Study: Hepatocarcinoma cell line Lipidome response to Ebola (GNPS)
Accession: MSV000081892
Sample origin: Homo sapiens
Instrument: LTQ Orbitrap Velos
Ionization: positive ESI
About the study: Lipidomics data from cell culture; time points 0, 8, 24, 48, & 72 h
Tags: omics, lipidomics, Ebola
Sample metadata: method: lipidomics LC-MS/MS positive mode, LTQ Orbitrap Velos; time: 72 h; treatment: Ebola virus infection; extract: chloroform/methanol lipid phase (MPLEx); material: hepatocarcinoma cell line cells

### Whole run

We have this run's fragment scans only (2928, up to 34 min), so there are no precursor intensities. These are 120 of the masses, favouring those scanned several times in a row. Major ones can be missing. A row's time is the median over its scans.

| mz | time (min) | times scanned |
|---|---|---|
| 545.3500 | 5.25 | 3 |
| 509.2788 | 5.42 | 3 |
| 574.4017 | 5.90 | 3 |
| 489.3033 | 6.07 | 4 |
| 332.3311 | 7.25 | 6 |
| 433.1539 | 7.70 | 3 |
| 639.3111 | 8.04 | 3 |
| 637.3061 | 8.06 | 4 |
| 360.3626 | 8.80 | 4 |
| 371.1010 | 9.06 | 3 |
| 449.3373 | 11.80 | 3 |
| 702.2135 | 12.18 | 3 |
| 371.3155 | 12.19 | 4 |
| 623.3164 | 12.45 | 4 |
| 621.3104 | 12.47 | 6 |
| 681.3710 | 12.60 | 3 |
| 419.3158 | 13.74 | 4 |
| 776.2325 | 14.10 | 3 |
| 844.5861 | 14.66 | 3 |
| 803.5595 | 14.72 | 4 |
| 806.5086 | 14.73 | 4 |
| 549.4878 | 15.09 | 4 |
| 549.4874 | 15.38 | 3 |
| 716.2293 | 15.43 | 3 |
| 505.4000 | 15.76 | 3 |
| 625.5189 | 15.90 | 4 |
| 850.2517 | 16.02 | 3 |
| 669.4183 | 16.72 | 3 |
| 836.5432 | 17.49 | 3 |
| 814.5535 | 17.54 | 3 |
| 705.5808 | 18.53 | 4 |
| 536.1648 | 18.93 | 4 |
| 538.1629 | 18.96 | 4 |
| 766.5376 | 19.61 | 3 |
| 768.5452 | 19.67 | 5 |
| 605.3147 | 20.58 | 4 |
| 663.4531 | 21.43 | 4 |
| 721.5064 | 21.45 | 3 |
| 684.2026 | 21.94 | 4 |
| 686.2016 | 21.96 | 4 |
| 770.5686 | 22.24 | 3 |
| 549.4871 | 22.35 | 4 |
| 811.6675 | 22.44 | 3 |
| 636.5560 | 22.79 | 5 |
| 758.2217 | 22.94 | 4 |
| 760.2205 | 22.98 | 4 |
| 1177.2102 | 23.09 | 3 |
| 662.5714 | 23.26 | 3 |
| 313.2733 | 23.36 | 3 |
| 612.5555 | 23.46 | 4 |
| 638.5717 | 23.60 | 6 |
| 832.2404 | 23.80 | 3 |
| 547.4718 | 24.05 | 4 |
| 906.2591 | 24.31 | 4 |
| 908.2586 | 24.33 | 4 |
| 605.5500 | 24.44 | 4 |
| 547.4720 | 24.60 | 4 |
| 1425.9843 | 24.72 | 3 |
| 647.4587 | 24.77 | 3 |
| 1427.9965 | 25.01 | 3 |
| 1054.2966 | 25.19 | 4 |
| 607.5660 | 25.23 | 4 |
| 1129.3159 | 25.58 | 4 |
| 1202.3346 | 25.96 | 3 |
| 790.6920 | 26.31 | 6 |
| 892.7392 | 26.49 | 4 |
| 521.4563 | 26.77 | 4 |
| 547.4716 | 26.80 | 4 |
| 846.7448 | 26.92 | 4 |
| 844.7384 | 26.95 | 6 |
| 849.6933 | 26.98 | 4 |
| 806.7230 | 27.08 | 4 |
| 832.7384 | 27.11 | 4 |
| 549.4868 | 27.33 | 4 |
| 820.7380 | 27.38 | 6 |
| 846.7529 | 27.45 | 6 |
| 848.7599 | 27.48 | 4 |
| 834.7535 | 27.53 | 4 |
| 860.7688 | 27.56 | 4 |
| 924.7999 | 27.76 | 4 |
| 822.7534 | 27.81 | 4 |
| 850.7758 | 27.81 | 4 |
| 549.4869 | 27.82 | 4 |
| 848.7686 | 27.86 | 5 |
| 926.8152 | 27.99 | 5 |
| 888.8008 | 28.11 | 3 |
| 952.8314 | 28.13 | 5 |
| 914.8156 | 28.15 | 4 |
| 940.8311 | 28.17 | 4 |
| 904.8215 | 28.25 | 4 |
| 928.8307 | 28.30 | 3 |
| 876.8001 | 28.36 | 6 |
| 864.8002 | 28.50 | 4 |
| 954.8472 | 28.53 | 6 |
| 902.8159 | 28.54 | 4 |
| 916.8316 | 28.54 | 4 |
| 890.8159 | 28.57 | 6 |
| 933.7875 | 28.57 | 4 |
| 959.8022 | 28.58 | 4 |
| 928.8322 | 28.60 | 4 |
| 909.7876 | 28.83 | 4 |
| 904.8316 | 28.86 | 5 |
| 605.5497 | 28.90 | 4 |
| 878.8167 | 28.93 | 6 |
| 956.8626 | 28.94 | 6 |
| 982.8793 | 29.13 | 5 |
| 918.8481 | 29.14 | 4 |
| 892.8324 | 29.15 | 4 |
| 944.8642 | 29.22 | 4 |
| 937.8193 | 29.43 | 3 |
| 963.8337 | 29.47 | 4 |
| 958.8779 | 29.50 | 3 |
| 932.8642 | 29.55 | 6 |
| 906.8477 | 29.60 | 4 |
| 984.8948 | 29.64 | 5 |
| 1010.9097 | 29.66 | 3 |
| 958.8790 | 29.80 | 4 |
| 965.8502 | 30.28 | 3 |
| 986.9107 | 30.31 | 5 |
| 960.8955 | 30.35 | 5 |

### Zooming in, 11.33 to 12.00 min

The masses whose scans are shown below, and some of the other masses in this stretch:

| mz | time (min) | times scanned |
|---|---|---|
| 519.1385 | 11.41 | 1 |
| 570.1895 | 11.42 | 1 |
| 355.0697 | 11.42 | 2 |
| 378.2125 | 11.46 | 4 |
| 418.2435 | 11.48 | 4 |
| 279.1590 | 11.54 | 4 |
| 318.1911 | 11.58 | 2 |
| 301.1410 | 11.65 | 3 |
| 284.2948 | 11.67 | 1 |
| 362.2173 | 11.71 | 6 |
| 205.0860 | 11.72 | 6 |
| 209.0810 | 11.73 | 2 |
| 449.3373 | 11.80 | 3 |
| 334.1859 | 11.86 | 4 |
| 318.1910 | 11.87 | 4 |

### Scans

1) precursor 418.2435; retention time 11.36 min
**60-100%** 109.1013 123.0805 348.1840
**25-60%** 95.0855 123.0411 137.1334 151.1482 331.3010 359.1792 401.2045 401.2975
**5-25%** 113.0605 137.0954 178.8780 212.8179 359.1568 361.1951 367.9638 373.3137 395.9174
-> Ion formula probably C20H36NO8+. A better scan would help confirm this.

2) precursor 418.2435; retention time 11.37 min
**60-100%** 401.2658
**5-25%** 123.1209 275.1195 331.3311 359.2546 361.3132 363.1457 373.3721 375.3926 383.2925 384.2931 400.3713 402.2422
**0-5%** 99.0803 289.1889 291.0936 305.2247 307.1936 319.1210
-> Ion formula probably C20H36NO8+. A better scan would help confirm this. Much of the strong signal is not assigned to this ion.

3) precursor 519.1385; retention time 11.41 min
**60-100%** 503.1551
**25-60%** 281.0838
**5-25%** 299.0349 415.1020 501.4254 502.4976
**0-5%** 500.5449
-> Likely siloxane background ion. A better scan would help confirm this. Confidence 0.93.

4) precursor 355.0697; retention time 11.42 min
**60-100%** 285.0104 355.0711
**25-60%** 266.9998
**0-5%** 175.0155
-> Likely siloxane background ion. Confidence 0.95.

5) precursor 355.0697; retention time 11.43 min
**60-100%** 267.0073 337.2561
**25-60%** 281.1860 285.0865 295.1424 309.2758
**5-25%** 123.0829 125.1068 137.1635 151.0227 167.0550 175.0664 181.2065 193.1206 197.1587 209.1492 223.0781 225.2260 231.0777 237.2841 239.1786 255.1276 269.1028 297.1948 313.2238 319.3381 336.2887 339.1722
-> Likely siloxane background ion. A better scan would help confirm this. Confidence 0.93.

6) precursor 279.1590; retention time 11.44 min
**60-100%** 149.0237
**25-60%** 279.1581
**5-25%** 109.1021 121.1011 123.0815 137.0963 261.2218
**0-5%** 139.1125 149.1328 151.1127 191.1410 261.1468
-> Likely formula C16H22O4 ([M+H]+, ion C16H23O4+). Confidence 1.00. Likely class: Benzene and substituted derivatives.
Peaks: 279.1581 C16H23O4+ (precursor); 151.1127 C10H15O+; 149.1328 C11H17+; 149.0237 C8H5O3+; 139.1125 C9H15O+; 137.0963 C9H13O+; 123.0815 C8H11O+; 121.1011 C9H13+; 109.1021 C8H13+

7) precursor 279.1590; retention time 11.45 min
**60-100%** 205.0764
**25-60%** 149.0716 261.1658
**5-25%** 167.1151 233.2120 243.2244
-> Ion formula C16H23O4+; adduct and structure open. A better scan would help confirm this. Much of the strong signal is not assigned to this ion.

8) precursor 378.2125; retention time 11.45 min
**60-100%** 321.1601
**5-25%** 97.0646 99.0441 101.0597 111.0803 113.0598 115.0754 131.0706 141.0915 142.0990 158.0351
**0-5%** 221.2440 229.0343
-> Ion formula probably C17H32NO8+. The call may need more than this one scan.

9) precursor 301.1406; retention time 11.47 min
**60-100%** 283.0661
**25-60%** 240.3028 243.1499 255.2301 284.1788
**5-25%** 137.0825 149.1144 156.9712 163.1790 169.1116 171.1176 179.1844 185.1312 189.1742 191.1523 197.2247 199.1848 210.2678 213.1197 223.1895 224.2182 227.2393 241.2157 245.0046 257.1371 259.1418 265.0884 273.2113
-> Ion formula C16H22NaO4+; adduct and structure open. This ion alone may not settle the call. Much of the strong signal is not assigned to this ion.

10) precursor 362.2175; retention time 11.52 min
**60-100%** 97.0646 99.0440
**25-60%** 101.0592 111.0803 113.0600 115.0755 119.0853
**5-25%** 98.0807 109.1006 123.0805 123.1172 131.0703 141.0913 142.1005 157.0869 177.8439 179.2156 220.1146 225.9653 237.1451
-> Likely formula C17H28O7 ([M+NH4]+, ion C17H32NO7+). Confidence 0.78.
Peaks: 157.0869 C8H13O3+; 141.0913 C8H13O2+; 131.0703 C6H11O3+; 123.1172 C9H15+; 123.0805 C8H11O+; 119.0853 C9H11+; 115.0755 C6H11O2+; 113.0600 C6H9O2+; 111.0803 C7H11O+; 109.1006 C8H13+; 101.0592 C5H9O2+; 99.0440 C5H7O2+; 97.0646 C6H9O+

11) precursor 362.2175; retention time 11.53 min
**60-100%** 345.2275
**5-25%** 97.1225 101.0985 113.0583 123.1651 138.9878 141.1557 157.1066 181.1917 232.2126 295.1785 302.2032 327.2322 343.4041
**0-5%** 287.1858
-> Ion formula C17H32NO7+; adduct and structure open. A better scan would help confirm this. Much of the strong signal is not assigned to this ion.

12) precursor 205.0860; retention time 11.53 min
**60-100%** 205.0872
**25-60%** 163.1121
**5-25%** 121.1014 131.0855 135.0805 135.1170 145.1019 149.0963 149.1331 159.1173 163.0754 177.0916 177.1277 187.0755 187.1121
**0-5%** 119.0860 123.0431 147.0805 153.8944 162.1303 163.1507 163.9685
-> Ion formula probably C12H13O3+. A better scan would help confirm this.

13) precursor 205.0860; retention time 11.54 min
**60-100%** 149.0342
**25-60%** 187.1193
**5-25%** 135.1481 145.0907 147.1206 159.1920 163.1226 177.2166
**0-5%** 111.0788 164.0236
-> Ion formula probably C12H13O3+. A better scan would help confirm this. Much of the strong signal is not assigned to this ion.

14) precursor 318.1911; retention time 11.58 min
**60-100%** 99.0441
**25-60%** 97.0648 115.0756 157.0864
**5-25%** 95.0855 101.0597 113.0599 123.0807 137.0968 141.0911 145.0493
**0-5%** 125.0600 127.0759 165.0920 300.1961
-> Likely formula C15H24O6 ([M+NH4]+, ion C15H28NO6+). Confidence 0.93.
Peaks: 165.0920 C10H13O2+; 157.0864 C8H13O3+; 145.0493 C6H9O4+; 141.0911 C8H13O2+; 137.0968 C9H13O+; 127.0759 C7H11O2+; 125.0600 C7H9O2+; 123.0807 C8H11O+; 115.0756 C6H11O2+; 113.0599 C6H9O2+; 101.0597 C5H9O2+; 99.0441 C5H7O2+; 97.0648 C6H9O+; 95.0855 C7H11+

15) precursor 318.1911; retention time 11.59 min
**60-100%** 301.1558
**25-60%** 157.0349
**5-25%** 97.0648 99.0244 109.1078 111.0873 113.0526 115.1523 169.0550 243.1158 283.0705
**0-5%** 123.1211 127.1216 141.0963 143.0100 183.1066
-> Ion formula C15H28NO6+; adduct and structure open. A better scan would help confirm this. Much of the strong signal is not assigned to this ion.

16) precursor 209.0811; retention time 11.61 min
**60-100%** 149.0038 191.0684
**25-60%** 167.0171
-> Ion formula probably C11H13O4+. A better scan would help confirm this. Much of the strong signal is not assigned to this ion.

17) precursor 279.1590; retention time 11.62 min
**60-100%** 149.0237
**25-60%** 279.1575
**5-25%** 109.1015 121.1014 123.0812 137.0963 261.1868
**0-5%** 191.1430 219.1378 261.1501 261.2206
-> Likely formula C16H22O4 ([M+H]+, ion C16H23O4+). Confidence 0.97. Likely class: Benzene and substituted derivatives.
Peaks: 279.1575 C16H23O4+ (precursor); 219.1378 C14H19O2+; 191.1430 C13H19O+; 149.0237 C8H5O3+; 137.0963 C9H13O+; 123.0812 C8H11O+; 121.1014 C9H13+; 109.1015 C8H13+
Chance of each structure for C16H22O4 [M+H]+: Dibutyl phthalate, CCCCOC(=O)c1ccccc1C(=O)OCCCC 12%; Octyl hydrogen phthalate, CCCCCCCCOC(=O)c1ccccc1C(=O)O 4%; Diisobutyl phthalate, CC(C)COC(=O)c1ccccc1C(=O)OCC(C)C 4%; something else 80%

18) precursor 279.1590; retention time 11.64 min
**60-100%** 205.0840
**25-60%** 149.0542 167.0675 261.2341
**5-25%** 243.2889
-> Ion formula C16H23O4+; adduct and structure open. A better scan would help confirm this.

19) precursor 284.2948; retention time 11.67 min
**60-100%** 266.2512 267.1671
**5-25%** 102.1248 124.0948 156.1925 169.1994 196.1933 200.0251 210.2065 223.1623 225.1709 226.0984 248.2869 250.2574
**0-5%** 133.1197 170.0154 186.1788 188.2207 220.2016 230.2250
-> Ion formula probably C18H38NO+. Much of the strong signal is not assigned to this ion.

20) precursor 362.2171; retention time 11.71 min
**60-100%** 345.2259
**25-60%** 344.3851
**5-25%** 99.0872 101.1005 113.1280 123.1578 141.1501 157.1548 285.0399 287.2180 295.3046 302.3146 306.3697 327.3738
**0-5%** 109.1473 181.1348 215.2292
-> Ion formula C17H32NO7+; adduct and structure open. A better scan would help confirm this. Much of the strong signal is not assigned to this ion.

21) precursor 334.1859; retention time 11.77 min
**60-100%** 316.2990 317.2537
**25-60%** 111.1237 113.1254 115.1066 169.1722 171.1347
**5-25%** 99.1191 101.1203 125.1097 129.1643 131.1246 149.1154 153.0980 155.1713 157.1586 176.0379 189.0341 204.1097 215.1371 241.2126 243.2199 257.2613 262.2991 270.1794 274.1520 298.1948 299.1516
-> Ion formula C15H28NO7+; adduct and structure open. A better scan would help confirm this. Much of the strong signal is not assigned to this ion.

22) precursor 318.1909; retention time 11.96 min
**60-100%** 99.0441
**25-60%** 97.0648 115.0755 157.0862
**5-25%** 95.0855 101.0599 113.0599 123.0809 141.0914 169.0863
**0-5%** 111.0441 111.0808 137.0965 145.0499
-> Likely formula C15H24O6 ([M+NH4]+, ion C15H28NO6+). Confidence 0.93.
Peaks: 169.0863 C9H13O3+; 157.0862 C8H13O3+; 145.0499 C6H9O4+; 141.0914 C8H13O2+; 137.0965 C9H13O+; 123.0809 C8H11O+; 115.0755 C6H11O2+; 113.0599 C6H9O2+; 111.0808 C7H11O+; 111.0441 C6H7O2+; 101.0599 C5H9O2+; 99.0441 C5H7O2+; 97.0648 C6H9O+; 95.0855 C7H11+

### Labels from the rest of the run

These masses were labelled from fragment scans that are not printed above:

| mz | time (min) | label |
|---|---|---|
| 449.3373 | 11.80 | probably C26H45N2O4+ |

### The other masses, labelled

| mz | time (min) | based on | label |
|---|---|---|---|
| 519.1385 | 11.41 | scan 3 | probably a siloxane background ion |
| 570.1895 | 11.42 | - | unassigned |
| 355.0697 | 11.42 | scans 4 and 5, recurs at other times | probably a siloxane background ion (perhaps background, or a peak's tail) |
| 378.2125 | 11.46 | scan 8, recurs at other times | tentatively C17H32NO8+ (perhaps background, or a peak's tail) |
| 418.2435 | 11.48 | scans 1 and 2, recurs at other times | tentatively C20H36NO8+ (perhaps background, or a peak's tail) |
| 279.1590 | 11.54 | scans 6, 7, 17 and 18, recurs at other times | probably C16H22O4 [M+H]+ (perhaps background, or a peak's tail) |
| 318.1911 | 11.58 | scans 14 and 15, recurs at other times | probably C15H24O6 [M+NH4]+ (perhaps background, or a peak's tail) |
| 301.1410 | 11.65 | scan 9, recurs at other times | probably C16H22NaO4+ (the spectrum may be mixed) (perhaps background, or a peak's tail) |
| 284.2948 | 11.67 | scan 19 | tentatively C18H38NO+ (the spectrum may be mixed) |
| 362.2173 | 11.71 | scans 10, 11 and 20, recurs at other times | probably C17H28O7 [M+NH4]+ (perhaps background, or a peak's tail) |
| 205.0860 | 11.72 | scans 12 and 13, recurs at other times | tentatively C12H13O3+ (perhaps background, or a peak's tail) |
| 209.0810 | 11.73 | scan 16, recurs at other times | tentatively C11H13O4+ (the spectrum may be mixed) (perhaps background, or a peak's tail) |
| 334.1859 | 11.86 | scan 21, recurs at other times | probably C15H28NO7+ (the spectrum may be mixed) (perhaps background, or a peak's tail) |
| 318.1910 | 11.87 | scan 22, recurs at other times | probably C15H24O6 [M+NH4]+ (perhaps background, or a peak's tail) |